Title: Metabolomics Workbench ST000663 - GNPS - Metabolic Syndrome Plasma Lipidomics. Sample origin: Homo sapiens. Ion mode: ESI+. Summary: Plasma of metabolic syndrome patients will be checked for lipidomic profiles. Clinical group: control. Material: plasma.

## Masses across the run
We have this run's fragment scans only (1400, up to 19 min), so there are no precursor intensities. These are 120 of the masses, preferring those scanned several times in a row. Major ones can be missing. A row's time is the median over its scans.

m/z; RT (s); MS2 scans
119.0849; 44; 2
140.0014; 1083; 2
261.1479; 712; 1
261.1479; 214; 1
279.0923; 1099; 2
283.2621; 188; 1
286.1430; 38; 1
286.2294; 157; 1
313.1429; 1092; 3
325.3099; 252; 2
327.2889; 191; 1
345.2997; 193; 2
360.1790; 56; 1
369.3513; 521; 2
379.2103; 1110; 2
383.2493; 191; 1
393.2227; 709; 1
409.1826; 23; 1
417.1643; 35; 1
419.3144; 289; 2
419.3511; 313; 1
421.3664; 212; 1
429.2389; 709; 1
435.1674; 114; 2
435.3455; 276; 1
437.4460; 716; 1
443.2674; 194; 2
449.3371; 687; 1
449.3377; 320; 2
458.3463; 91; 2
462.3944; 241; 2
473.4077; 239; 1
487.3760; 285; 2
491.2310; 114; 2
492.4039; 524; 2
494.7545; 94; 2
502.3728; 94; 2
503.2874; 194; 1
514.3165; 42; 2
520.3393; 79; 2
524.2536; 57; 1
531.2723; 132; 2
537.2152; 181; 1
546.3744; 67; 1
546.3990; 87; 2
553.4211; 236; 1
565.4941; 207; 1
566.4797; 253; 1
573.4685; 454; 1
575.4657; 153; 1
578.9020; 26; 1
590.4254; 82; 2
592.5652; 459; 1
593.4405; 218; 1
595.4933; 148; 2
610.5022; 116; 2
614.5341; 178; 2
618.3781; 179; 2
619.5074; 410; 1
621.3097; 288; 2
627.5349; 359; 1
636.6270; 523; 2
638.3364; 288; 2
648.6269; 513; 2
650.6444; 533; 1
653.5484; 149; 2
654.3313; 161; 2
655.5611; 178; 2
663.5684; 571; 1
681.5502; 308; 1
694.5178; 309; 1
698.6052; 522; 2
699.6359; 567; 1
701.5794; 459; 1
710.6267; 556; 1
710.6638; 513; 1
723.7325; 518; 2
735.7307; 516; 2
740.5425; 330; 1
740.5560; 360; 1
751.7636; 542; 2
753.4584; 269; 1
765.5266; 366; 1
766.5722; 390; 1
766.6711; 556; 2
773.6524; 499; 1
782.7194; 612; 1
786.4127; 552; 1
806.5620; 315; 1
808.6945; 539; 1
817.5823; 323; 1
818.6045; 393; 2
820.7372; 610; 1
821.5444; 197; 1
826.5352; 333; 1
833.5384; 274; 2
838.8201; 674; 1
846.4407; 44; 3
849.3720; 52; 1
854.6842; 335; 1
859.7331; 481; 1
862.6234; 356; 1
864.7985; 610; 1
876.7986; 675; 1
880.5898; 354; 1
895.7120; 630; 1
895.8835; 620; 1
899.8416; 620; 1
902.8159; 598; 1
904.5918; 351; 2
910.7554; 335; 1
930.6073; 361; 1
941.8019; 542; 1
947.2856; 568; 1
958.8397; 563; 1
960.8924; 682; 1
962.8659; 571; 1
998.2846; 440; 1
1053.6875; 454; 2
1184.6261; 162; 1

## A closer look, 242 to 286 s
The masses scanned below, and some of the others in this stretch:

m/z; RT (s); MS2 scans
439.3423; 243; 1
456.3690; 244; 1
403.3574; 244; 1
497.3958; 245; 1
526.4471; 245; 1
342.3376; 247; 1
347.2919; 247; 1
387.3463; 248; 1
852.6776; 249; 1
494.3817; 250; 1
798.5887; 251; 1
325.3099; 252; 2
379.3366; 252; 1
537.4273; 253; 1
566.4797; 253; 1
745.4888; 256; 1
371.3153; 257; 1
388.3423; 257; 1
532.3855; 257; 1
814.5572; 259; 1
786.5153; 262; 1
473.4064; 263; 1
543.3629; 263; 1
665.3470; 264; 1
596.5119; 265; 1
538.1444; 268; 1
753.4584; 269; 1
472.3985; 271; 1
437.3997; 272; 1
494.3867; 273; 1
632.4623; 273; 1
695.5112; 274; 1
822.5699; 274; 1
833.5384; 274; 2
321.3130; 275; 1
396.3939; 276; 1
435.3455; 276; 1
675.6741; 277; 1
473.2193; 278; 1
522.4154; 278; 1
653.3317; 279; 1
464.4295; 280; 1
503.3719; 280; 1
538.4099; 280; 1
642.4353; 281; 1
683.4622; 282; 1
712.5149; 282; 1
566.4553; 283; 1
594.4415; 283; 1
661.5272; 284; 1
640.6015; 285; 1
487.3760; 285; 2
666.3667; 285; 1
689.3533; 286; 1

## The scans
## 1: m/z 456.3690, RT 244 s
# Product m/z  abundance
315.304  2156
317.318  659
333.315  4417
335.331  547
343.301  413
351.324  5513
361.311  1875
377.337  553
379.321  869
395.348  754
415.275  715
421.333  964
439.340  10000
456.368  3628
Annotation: Likely formula C26H46O5 ([M+NH4]+, ion C26H50NO5+).

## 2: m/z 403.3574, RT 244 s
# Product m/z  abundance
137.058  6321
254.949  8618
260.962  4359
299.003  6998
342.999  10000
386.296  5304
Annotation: Best ion formula, uncertain: C27H47O2+. This scan alone may not settle the call.

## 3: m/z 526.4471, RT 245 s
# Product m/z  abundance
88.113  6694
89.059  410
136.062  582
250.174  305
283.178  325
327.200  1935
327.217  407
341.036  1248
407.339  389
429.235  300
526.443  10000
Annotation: By mass alone: 89.059 C4H9O2+, 88.113 C5H14N+. Tentative formulas, best first: C31H60NO5+, score 0.29. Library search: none.

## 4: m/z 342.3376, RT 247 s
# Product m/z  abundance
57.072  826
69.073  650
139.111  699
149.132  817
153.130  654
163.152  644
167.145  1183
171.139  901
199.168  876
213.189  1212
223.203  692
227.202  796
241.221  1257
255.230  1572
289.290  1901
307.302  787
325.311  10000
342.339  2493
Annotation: Composition C21H44NO2+; not identified further. This scan alone may not settle the call. Confidence 0.90.
Structure candidates for C21H40O2 [M+NH4]+, most likely first:
10-[(1R,2S)-2-octylcyclopropyl]decanoic acid, CCCCCCCCC1CC1CCCCCCCCCC(=O)O, p=0.16
8-[(1S,2R)-2-decylcyclopropyl]octanoic acid, CCCCCCCCCCC1CC1CCCCCCCC(=O)O, p=0.03
CCCCCCC1CC1CCCCCCCCCCCC(=O)O (in silico), p=0.03
none of these, p=0.78

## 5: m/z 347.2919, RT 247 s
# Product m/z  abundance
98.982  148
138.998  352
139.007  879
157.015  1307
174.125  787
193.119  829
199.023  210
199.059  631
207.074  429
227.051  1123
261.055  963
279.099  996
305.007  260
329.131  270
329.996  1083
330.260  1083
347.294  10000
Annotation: Best ion formula, uncertain: C21H40NaO2+. This ion alone may not settle the call.

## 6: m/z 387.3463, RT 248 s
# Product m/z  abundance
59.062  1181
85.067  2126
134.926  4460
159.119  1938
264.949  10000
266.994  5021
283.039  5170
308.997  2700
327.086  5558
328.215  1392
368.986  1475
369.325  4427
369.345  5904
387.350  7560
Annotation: Composition C23H47O4+; not identified further. This scan alone may not settle the call.

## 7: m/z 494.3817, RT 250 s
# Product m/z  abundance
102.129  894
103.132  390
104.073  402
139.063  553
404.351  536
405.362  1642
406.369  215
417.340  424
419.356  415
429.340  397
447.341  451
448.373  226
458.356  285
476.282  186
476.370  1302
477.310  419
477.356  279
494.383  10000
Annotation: Mass differences fit NH3 to 477.356. Best ion formula, uncertain: C29H52NO5+.

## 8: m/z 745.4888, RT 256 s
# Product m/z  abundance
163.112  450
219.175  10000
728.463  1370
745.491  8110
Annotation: Mass differences fit NH3 to 728.463. Tentatively CC(C)(C)c1cc(Cn2c(=O)n(Cc3cc(C(C)(C)C)c(O)c(C(C)(C)C)c3)c(=O)n(Cc3cc(C(C)(C)C)c(O)c(C(C)(C)C)c3)c2=O)ccc1O (C44H61N3O6, [M+NH4]+). Confidence 0.67. Class: Benzene and substituted derivatives.
Structure candidates for C44H61N3O6 [M+NH4]+, most likely first:
CC(C)(C)c1cc(Cn2c(=O)n(Cc3cc(C(C)(C)C)c(O)c(C(C)(C)C)c3)c(=O)n(Cc3cc(C(C)(C)C)c(O)c(C(C)(C)C)c3)c2=O)ccc1O, p=0.67
none of these, p=0.33

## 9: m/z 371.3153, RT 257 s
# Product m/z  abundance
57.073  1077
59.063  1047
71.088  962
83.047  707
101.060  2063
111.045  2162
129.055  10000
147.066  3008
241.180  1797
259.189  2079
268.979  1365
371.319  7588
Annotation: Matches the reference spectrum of Di(2-ethylhexyl) adipate. Formula C22H42O4, ion [M+H]+, structure CCCCC(CC)COC(=O)CCCCC(=O)OCC(CC)CCCC.

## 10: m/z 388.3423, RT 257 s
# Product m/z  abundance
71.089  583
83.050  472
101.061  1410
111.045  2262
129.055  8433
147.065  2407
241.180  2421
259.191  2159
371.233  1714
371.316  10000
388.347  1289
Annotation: Appears at about the same time as scan 9, and the two masses fit one molecule, C22H42O4, as [M+H]+ there and [M+NH4]+ here. Likely Di(2-ethylhexyl) adipate, CCCCC(CC)COC(=O)CCCCC(=O)OCC(CC)CCCC or a close isomer (C22H42O4, [M+NH4]+). Confidence 0.74. Class: Fatty Acyls.
Structure candidates for C22H42O4 [M+NH4]+, most likely first:
Di(2-ethylhexyl) adipate, CCCCC(CC)COC(=O)CCCCC(=O)OCC(CC)CCCC, p=0.45
Dioctyl adipate, CCCCCCCCOC(=O)CCCCC(=O)OCCCCCCCC, p=0.07
none of these, p=0.48

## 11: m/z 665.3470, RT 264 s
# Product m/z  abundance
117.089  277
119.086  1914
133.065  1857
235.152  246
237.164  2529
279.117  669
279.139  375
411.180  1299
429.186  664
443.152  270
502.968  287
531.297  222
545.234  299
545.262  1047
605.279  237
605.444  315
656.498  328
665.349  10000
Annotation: By mass alone: 119.086 C9H11+. No confident formula. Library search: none.

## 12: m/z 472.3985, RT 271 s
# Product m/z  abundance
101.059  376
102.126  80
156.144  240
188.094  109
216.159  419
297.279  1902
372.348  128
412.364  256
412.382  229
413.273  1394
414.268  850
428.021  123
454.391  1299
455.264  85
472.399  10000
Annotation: Mass differences fit H2O to 454.391. Best ion formula, uncertain: C27H54NO5+. Confidence 0.70.
Structure candidates for C27H53NO5 [M+H]+, most likely first:
CCCCCCCCCCCCCCCC(=O)OC(C)CN(CC(C)O)CC(C)OC(C)=O (in silico), p=0.12
none of these, p=0.88

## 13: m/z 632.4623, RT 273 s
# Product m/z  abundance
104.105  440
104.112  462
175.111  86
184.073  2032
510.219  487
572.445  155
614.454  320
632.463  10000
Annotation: Mass differences fit H2O to 614.454. Likely formula C34H66NO7P ([M+H]+, ion C34H67NO7P+). Confidence 0.85. Class: Glycerophospholipids.

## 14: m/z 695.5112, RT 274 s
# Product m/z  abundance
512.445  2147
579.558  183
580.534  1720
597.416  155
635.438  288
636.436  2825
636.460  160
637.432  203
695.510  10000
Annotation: [M+Na]+ of SM 32:2;O2, C37H73N2O6P. Confidence 0.95.

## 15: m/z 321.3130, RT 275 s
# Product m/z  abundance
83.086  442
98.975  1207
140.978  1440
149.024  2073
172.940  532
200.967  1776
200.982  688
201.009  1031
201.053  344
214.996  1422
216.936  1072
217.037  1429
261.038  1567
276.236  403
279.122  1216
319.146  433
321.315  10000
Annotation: Best ion formula, uncertain: C22H41O+. This scan alone may not settle the call.

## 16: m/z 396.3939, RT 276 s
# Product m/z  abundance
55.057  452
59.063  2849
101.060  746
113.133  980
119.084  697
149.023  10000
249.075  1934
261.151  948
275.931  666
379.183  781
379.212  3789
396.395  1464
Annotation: By mass alone: 113.133 C8H17+, 101.060 C5H9O2+. No confident formula. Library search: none.

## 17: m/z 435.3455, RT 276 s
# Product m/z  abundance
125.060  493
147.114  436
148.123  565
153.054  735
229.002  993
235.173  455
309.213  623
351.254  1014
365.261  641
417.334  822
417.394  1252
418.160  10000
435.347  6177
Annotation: Best ion formula, uncertain: C27H47O4+. This scan alone may not settle the call.

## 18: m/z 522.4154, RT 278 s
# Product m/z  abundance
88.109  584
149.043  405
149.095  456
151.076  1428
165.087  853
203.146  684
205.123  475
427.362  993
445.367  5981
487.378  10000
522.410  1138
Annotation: Likely formula C31H52O5 ([M+NH4]+, ion C31H56NO5+). Confidence 0.88. Class: Prenol lipids.

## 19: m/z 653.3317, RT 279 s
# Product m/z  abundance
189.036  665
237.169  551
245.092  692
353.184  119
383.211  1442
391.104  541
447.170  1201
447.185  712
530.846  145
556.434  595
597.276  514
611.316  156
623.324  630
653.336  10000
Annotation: Level 4: C36H41FN8O3 | [M+H]+.

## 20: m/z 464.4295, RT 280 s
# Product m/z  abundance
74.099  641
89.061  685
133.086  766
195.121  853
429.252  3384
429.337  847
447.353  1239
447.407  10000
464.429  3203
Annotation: Likely formula C26H54O5 ([M+NH4]+, ion C26H58NO5+). This scan alone may not settle the call. Confidence 0.76.
Structure candidates for C26H54O5 [M+NH4]+, most likely first:
2-[2-[2-(2-octadecoxyethoxy)ethoxy]ethoxy]ethanol, CCCCCCCCCCCCCCCCCCOCCOCCOCCOCCO, p=0.43
none of these, p=0.57

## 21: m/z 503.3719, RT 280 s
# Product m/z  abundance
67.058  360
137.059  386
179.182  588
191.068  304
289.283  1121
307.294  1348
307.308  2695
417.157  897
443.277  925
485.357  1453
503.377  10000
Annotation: Best ion formula, uncertain: C31H51O5+. This scan alone may not settle the call.

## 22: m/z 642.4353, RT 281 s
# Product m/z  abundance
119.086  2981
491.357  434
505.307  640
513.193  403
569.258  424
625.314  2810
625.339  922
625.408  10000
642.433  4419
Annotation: By mass alone: 119.086 C9H11+. Tentative formulas, best first: C38H60NO7+, score 0.73. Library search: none.

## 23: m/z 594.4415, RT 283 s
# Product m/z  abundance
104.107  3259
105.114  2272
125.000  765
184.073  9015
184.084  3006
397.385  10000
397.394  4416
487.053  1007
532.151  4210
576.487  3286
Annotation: By mass alone: 105.114 C3H13N4+, 104.107 C5H14NO+. Possible markers: 104.107 (choline). No confident formula. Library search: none.

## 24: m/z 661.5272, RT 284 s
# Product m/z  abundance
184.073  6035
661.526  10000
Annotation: Likely formula C36H73N2O6P ([M+H]+, ion C36H74N2O6P+). Confidence 0.99.

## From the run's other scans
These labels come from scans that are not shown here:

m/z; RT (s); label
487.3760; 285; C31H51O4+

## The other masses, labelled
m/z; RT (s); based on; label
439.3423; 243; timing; probably [M+H]+ of the molecule that gives 456.3690 (C26H46O5)
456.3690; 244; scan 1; probably C26H46O5 [M+NH4]+
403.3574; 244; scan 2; tentatively C27H47O2+
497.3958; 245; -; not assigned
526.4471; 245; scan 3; not assigned
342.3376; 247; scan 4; probably C21H44NO2+
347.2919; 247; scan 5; tentatively C21H40NaO2+
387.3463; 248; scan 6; probably C23H47O4+
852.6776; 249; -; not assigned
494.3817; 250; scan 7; tentatively C29H52NO5+
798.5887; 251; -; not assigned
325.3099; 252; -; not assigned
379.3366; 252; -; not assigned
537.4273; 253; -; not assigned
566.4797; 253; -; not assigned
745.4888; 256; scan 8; tentatively CC(C)(C)c1cc(Cn2c(=O)n(Cc3cc(C(C)(C)C)c(O)c(C(C)(C)C)c3)c(=O)n(Cc3cc(C(C)(C)C)c(O)c(C(C)(C)C)c3)c2=O)ccc1O, C44H61N3O6 [M+NH4]+, usually a lab contaminant
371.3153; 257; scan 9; putatively Di(2-ethylhexyl) adipate, C22H42O4 [M+H]+, usually a lab contaminant
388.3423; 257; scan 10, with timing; probably [M+NH4]+ of the molecule that gives 371.3153 (putatively Di(2-ethylhexyl) adipate), usually a lab contaminant
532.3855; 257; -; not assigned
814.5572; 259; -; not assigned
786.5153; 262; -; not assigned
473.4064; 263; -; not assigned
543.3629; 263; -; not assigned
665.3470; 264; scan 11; not assigned
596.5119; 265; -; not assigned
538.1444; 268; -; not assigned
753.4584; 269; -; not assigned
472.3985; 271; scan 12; tentatively C27H54NO5+
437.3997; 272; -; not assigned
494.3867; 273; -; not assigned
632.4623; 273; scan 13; probably C34H66NO7P [M+H]+
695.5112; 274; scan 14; SM 32:2;O2, C37H73N2O6P [M+Na]+
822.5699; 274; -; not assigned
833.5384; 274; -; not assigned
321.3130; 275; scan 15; tentatively C22H41O+
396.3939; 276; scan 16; not assigned
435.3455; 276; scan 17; tentatively C27H47O4+
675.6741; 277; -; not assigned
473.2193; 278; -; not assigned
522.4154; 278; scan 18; probably C31H52O5 [M+NH4]+
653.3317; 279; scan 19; probably C36H41FN8O3 [M+H]+
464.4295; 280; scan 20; probably C26H54O5 [M+NH4]+
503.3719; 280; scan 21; tentatively C31H51O5+
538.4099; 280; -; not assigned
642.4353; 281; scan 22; not assigned
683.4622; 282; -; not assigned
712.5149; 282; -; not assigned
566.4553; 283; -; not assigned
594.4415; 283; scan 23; not assigned
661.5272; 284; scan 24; probably C36H73N2O6P [M+H]+
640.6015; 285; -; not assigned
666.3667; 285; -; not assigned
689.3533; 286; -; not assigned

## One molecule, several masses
- At 244 s, 2 masses probably come from one molecule, C26H46O5: 456.3690 [M+NH4]+ and 439.3423 [M+H]+.
- At 257 s, 2 masses probably come from one molecule, putatively Di(2-ethylhexyl) adipate (C22H42O4), usually a lab contaminant: 371.3153 [M+H]+ and 388.3423 [M+NH4]+.